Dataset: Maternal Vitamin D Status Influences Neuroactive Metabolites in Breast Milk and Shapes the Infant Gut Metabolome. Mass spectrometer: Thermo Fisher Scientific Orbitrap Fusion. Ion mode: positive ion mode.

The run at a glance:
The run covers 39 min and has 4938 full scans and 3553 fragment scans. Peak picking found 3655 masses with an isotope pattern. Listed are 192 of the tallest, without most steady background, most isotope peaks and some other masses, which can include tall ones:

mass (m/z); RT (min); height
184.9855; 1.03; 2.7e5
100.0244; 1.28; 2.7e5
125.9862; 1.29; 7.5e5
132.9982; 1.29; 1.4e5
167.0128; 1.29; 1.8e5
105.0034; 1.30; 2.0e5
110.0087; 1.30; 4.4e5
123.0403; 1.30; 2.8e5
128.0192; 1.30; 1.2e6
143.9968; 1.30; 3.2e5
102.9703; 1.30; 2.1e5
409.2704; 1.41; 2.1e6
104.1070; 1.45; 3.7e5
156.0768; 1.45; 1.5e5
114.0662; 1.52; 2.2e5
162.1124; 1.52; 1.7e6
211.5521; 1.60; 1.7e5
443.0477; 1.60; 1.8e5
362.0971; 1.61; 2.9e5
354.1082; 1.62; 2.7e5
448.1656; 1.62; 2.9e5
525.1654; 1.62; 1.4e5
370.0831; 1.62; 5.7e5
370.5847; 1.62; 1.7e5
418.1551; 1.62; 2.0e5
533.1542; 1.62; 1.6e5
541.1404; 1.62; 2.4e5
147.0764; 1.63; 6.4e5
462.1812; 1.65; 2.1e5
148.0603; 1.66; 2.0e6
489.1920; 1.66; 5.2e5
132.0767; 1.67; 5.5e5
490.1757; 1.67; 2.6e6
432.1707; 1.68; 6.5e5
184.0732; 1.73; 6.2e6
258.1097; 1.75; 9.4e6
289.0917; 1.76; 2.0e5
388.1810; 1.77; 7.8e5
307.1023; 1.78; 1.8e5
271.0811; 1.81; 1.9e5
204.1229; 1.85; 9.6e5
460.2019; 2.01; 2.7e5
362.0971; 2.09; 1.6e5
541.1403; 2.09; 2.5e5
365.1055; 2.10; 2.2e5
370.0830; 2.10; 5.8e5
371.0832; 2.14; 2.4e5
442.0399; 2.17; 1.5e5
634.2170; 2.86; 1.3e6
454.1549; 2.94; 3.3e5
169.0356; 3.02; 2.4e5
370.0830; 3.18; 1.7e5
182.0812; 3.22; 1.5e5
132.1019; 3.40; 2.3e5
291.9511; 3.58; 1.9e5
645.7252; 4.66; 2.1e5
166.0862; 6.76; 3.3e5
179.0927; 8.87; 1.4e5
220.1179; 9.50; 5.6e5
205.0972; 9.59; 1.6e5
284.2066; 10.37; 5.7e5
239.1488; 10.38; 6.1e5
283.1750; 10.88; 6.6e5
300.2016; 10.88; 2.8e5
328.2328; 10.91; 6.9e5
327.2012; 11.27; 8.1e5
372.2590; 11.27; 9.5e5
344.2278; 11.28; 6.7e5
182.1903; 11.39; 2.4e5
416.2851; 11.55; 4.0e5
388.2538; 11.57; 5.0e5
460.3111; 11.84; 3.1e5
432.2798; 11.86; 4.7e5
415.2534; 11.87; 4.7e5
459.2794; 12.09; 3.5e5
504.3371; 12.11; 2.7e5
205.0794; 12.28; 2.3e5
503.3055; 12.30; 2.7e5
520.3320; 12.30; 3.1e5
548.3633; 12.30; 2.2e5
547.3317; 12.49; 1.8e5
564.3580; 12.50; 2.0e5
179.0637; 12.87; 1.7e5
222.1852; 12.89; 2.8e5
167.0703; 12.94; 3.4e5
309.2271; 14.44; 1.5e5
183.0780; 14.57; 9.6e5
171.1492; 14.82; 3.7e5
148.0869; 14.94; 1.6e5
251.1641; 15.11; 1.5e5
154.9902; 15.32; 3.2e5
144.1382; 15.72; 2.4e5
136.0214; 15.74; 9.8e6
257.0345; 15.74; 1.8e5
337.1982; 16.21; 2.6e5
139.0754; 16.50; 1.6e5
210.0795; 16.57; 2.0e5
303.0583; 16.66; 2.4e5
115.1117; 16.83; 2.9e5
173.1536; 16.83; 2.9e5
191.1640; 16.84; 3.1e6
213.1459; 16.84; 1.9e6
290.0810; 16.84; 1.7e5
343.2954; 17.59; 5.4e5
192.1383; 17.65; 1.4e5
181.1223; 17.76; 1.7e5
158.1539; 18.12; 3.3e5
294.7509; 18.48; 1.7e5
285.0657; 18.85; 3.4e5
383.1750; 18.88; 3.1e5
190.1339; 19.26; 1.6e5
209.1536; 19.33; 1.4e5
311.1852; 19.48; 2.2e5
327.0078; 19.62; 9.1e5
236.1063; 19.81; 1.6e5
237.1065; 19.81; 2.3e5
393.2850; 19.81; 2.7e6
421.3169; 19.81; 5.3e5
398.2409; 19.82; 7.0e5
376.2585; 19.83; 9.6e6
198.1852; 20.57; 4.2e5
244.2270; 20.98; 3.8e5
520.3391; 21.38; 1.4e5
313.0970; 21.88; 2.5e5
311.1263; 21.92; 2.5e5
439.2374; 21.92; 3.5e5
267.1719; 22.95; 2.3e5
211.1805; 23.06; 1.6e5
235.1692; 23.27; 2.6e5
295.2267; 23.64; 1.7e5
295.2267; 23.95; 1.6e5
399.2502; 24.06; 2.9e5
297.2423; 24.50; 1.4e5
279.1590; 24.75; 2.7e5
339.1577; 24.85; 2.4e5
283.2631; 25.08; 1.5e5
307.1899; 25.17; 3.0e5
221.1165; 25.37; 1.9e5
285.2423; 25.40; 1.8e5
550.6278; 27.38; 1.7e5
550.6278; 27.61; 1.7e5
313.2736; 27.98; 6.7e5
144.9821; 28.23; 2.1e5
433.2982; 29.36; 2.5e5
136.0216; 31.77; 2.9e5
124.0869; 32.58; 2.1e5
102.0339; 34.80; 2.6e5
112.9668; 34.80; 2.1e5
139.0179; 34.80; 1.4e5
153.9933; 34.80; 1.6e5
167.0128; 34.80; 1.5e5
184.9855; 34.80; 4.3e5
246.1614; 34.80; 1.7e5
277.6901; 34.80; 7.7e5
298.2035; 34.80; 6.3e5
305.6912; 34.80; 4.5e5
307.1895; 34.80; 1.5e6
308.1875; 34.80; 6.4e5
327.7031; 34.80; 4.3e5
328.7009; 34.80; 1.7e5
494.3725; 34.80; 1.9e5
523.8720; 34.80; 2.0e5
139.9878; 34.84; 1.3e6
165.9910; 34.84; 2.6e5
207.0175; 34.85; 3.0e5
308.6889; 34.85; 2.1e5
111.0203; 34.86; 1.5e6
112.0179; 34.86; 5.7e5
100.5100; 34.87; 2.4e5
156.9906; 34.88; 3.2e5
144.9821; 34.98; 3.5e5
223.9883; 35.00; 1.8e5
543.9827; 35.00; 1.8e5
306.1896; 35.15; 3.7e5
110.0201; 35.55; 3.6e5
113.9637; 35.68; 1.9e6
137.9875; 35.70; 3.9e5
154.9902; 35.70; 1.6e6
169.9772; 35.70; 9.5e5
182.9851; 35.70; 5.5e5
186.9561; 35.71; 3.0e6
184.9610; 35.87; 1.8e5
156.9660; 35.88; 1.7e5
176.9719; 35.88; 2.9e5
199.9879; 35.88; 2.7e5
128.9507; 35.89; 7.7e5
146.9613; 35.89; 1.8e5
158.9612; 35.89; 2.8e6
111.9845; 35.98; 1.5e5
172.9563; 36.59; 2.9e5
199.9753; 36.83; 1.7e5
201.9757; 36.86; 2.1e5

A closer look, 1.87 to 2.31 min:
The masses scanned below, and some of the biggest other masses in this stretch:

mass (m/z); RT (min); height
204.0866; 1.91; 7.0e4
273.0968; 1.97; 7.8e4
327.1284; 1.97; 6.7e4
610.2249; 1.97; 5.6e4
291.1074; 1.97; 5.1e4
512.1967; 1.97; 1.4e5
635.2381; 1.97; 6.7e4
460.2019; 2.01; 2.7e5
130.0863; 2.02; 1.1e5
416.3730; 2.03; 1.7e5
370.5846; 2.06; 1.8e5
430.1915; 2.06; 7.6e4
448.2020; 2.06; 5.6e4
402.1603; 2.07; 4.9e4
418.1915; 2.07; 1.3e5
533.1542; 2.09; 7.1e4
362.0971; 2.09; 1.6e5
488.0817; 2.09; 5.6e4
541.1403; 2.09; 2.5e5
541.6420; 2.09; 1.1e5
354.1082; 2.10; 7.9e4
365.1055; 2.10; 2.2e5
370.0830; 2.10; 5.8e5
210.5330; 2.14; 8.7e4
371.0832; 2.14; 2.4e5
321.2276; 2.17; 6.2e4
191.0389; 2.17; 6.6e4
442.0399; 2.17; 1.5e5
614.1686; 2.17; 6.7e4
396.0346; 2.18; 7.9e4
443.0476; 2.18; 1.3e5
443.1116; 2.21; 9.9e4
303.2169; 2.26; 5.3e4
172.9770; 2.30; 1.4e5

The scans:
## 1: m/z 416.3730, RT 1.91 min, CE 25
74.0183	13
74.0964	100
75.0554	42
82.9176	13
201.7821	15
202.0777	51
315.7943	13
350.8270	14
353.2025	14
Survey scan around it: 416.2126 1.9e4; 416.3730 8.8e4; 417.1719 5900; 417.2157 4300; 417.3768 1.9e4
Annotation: Composition C24H50NO4+; not identified further. This scan alone may not settle the call.

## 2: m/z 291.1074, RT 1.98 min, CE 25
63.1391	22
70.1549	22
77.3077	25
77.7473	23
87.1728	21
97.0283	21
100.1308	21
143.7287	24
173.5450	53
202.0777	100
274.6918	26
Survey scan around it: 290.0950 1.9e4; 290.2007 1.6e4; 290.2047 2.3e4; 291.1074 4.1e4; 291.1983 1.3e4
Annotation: Tentative composition C12H19O8+. This scan alone may not settle the call. Some main peaks are unassigned, so the spectrum may be mixed.

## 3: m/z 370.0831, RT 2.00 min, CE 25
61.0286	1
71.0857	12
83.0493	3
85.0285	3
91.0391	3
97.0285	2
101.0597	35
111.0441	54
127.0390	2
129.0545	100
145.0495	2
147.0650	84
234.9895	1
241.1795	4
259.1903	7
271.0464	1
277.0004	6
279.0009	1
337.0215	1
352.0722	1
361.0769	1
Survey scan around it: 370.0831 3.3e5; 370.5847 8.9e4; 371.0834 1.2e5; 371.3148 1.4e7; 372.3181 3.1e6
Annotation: Reads as magnesium adduct ion (MgC10H20NO12+). Confidence 0.51.

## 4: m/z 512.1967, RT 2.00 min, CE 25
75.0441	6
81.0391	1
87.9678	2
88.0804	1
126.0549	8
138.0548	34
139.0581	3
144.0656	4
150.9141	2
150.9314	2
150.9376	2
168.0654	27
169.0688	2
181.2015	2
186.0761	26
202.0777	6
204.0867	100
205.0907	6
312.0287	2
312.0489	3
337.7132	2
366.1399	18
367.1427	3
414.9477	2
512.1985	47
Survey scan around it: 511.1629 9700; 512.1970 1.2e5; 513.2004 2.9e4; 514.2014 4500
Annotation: Tentatively globo-H, CC(=O)NC1C(O)OC(CO)C(O)C1OC1OC(CO)C(O)C(O)C1OC1OC(C)C(O)C(O)C1O or a related isomer (C20H35NO15, [M+H-H2O]+). Confidence 0.52. Class: Organooxygen compounds.
Candidates for C20H35NO15 [M+H-H2O]+, with the chance of each: globo-H, CC(=O)NC1C(O)OC(CO)C(O)C1OC1OC(CO)C(O)C(O)C1OC1OC(C)C(O)C(O)C1O, p=16%; Glycan Le-X Trisaccharide, CC(=O)NC1C(O)OC(CO)C(OC2OC(CO)C(O)C(O)C2O)C1OC1OC(C)C(O)C(O)C1O, p=8%; Glycan Le-A Trisaccharide, CC(=O)NC1C(O)OC(CO)C(OC2OC(C)C(O)C(O)C2O)C1OC1OC(CO)C(O)C(O)C1O, p=6%; none of these, p=70%
Assigned peaks: 75.0441 = C3H7O2+; 126.0549 = C6H8NO2+; 138.0548 = C7H8NO2+; 168.0654 = C8H10NO3+; 186.0761 = C8H12NO4+; 204.0867 = C8H14NO5+; 366.1399 = C14H24NO10+; 512.1985 = C20H34NO14+ precursor

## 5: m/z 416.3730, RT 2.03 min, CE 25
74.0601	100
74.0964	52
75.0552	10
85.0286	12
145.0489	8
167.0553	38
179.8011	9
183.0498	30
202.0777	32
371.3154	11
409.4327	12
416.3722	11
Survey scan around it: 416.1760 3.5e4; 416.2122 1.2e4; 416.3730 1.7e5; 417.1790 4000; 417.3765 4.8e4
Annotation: Tentative composition C24H50NO4+. Confidence 0.70.
Assigned peaks: 74.0601 = C3H8NO+; 74.0964 = C4H12N+; 85.0286 = C4H5O2+; 145.0489 = C6H9O4+; 371.3154 = C22H43O4+; 416.3722 = C24H50NO4+ precursor

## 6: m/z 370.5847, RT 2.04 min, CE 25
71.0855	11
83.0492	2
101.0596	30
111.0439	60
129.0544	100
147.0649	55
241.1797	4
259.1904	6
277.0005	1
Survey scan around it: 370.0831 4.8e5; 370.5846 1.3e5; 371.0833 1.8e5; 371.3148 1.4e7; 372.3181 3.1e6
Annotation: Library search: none. No formula scored well. Low-mass fragments fit 129.0544 C6H9O3+, 111.0439 C6H7O2+, 101.0596 C5H9O2+, 71.0855 C5H11+. The spectrum may be mixed.

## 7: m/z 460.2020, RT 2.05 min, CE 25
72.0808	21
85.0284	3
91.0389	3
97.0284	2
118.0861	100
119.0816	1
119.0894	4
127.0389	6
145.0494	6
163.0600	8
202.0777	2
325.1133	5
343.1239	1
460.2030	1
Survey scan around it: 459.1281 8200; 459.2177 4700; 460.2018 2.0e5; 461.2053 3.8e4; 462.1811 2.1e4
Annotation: The ion is best explained as C17H34NO13+.
Assigned peaks: 127.0389 = C6H7O3+; 145.0494 = C6H9O4+; 163.0600 = C6H11O5+; 325.1133 = C12H21O10+; 460.2030 = C17H34NO13+ precursor

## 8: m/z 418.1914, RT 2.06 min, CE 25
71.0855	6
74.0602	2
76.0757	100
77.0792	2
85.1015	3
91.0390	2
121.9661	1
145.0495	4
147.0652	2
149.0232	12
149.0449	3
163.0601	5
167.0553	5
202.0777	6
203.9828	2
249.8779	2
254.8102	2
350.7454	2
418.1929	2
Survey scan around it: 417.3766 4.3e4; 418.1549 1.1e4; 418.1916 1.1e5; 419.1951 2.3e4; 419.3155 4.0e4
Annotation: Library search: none. Formula candidates: C15H32NO12+ 0.89. Under C15H32NO12+: peaks explained: 167.0553 C5H11O6+, 163.0601 C6H11O5+, 149.0232 C8H5O3+, 71.0855 C5H11+.

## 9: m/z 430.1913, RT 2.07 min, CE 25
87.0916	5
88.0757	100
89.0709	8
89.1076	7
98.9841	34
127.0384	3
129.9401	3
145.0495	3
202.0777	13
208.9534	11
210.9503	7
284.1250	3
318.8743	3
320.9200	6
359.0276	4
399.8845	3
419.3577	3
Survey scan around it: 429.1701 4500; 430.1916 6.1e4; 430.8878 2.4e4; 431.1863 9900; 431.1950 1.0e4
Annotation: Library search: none. No formula scored well. Low-mass fragments fit 89.1076 C4H13N2+, 89.0709 C3H9N2O+, 88.0757 C4H10NO+.

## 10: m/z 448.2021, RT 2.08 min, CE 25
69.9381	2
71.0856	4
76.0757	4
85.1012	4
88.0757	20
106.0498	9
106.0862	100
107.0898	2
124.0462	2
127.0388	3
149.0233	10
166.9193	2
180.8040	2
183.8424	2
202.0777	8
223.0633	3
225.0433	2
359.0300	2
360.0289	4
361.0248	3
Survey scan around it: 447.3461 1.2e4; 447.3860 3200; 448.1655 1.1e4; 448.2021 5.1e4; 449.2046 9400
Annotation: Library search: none. Formula candidates: C16H34NO13+ 0.68. Under C16H34NO13+: assigned product ions: 149.0233 C8H5O3+, 85.1012 C6H13+.

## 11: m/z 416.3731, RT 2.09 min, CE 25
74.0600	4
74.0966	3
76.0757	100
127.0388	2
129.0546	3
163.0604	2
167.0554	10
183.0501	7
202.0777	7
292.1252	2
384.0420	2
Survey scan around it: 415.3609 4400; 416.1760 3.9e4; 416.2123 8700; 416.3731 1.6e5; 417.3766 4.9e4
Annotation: Tentative composition C24H50NO4+. Confidence 0.69. Class: Fatty Acyls. This scan alone may not settle the call.

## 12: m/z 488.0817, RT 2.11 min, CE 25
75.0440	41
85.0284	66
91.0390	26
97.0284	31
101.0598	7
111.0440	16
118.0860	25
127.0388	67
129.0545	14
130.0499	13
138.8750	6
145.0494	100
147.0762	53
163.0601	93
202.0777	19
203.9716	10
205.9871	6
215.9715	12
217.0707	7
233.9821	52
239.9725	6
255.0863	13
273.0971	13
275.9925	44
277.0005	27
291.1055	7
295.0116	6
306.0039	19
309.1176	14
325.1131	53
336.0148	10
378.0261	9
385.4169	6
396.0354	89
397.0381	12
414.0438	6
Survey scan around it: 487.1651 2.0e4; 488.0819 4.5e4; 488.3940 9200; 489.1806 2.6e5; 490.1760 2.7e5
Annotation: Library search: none. Formula candidates: C14H24N3O12P2+ 0.19. Low-mass fragments fit 147.0762 C5H11N2O3+, 130.0499 C5H8NO3+, 129.0545 C6H9O3+, 127.0388 C6H7O3+, 118.0860 C5H12NO2+, 111.0440 C6H7O2+, 101.0598 C5H9O2+, 97.0284 C5H5O2+, 91.0390 C3H7O3+, 85.0284 C4H5O2+, 75.0440 C3H7O2+.

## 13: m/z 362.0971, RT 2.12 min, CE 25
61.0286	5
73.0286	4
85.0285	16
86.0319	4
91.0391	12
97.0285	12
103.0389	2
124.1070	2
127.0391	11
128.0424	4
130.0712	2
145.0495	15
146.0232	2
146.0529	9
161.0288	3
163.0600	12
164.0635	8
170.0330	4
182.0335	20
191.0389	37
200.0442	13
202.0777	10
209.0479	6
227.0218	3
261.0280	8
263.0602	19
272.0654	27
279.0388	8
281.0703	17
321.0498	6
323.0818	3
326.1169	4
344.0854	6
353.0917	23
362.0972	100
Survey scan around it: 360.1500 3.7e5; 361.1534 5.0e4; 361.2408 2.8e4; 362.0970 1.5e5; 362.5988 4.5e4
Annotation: Likely multiply charged ion. Another ion of the same compound would help confirm this. Confidence 0.90.

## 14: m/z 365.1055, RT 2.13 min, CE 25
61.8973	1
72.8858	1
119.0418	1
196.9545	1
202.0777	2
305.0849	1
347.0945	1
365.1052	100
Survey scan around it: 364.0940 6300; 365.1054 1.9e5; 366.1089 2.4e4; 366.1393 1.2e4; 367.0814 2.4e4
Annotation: Composition C12H22NaO11+; not identified further.

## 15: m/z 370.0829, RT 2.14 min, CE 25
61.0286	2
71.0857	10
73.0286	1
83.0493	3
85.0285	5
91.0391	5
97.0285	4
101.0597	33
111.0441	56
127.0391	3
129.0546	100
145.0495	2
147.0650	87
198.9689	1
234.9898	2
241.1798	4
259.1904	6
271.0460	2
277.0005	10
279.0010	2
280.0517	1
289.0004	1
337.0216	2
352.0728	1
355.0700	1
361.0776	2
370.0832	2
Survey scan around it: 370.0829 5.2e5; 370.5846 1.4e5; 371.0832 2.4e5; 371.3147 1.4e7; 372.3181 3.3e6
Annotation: Reads as magnesium adduct ion (MgC10H20NO12+). Confidence 0.51.

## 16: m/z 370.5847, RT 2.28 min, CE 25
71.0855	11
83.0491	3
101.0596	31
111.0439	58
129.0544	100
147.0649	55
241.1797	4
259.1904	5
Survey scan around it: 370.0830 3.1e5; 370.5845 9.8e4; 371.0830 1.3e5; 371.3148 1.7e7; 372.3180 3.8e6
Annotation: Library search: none. No formula scored well. Low-mass fragments fit 129.0544 C6H9O3+, 111.0439 C6H7O2+, 101.0596 C5H9O2+, 71.0855 C5H11+. The spectrum may be mixed.

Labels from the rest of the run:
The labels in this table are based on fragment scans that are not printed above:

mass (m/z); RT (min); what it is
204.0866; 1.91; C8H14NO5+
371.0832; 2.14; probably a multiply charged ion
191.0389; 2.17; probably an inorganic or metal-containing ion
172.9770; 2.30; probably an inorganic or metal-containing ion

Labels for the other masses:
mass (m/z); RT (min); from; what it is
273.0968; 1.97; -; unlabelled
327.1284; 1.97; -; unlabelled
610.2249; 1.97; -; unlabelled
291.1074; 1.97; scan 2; tentatively C12H19O8+ (the spectrum may be mixed)
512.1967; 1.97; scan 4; tentatively globo-H or an isomer, C20H35NO15 [M+H-H2O]+
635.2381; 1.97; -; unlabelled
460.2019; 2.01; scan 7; C17H34NO13+
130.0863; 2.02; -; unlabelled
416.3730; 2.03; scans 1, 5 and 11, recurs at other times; probably C24H50NO4+ (perhaps background, or a peak's tail)
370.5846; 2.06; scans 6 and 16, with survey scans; probably an isotope peak of 370.0830
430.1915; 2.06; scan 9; unlabelled
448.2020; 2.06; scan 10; unlabelled
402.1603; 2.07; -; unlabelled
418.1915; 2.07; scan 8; unlabelled
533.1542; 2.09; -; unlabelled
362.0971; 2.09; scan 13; probably a multiply charged ion
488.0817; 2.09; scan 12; unlabelled
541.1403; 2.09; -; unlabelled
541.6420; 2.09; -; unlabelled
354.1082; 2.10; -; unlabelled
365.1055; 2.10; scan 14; probably C12H22NaO11+
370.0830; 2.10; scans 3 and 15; probably a magnesium adduct ion
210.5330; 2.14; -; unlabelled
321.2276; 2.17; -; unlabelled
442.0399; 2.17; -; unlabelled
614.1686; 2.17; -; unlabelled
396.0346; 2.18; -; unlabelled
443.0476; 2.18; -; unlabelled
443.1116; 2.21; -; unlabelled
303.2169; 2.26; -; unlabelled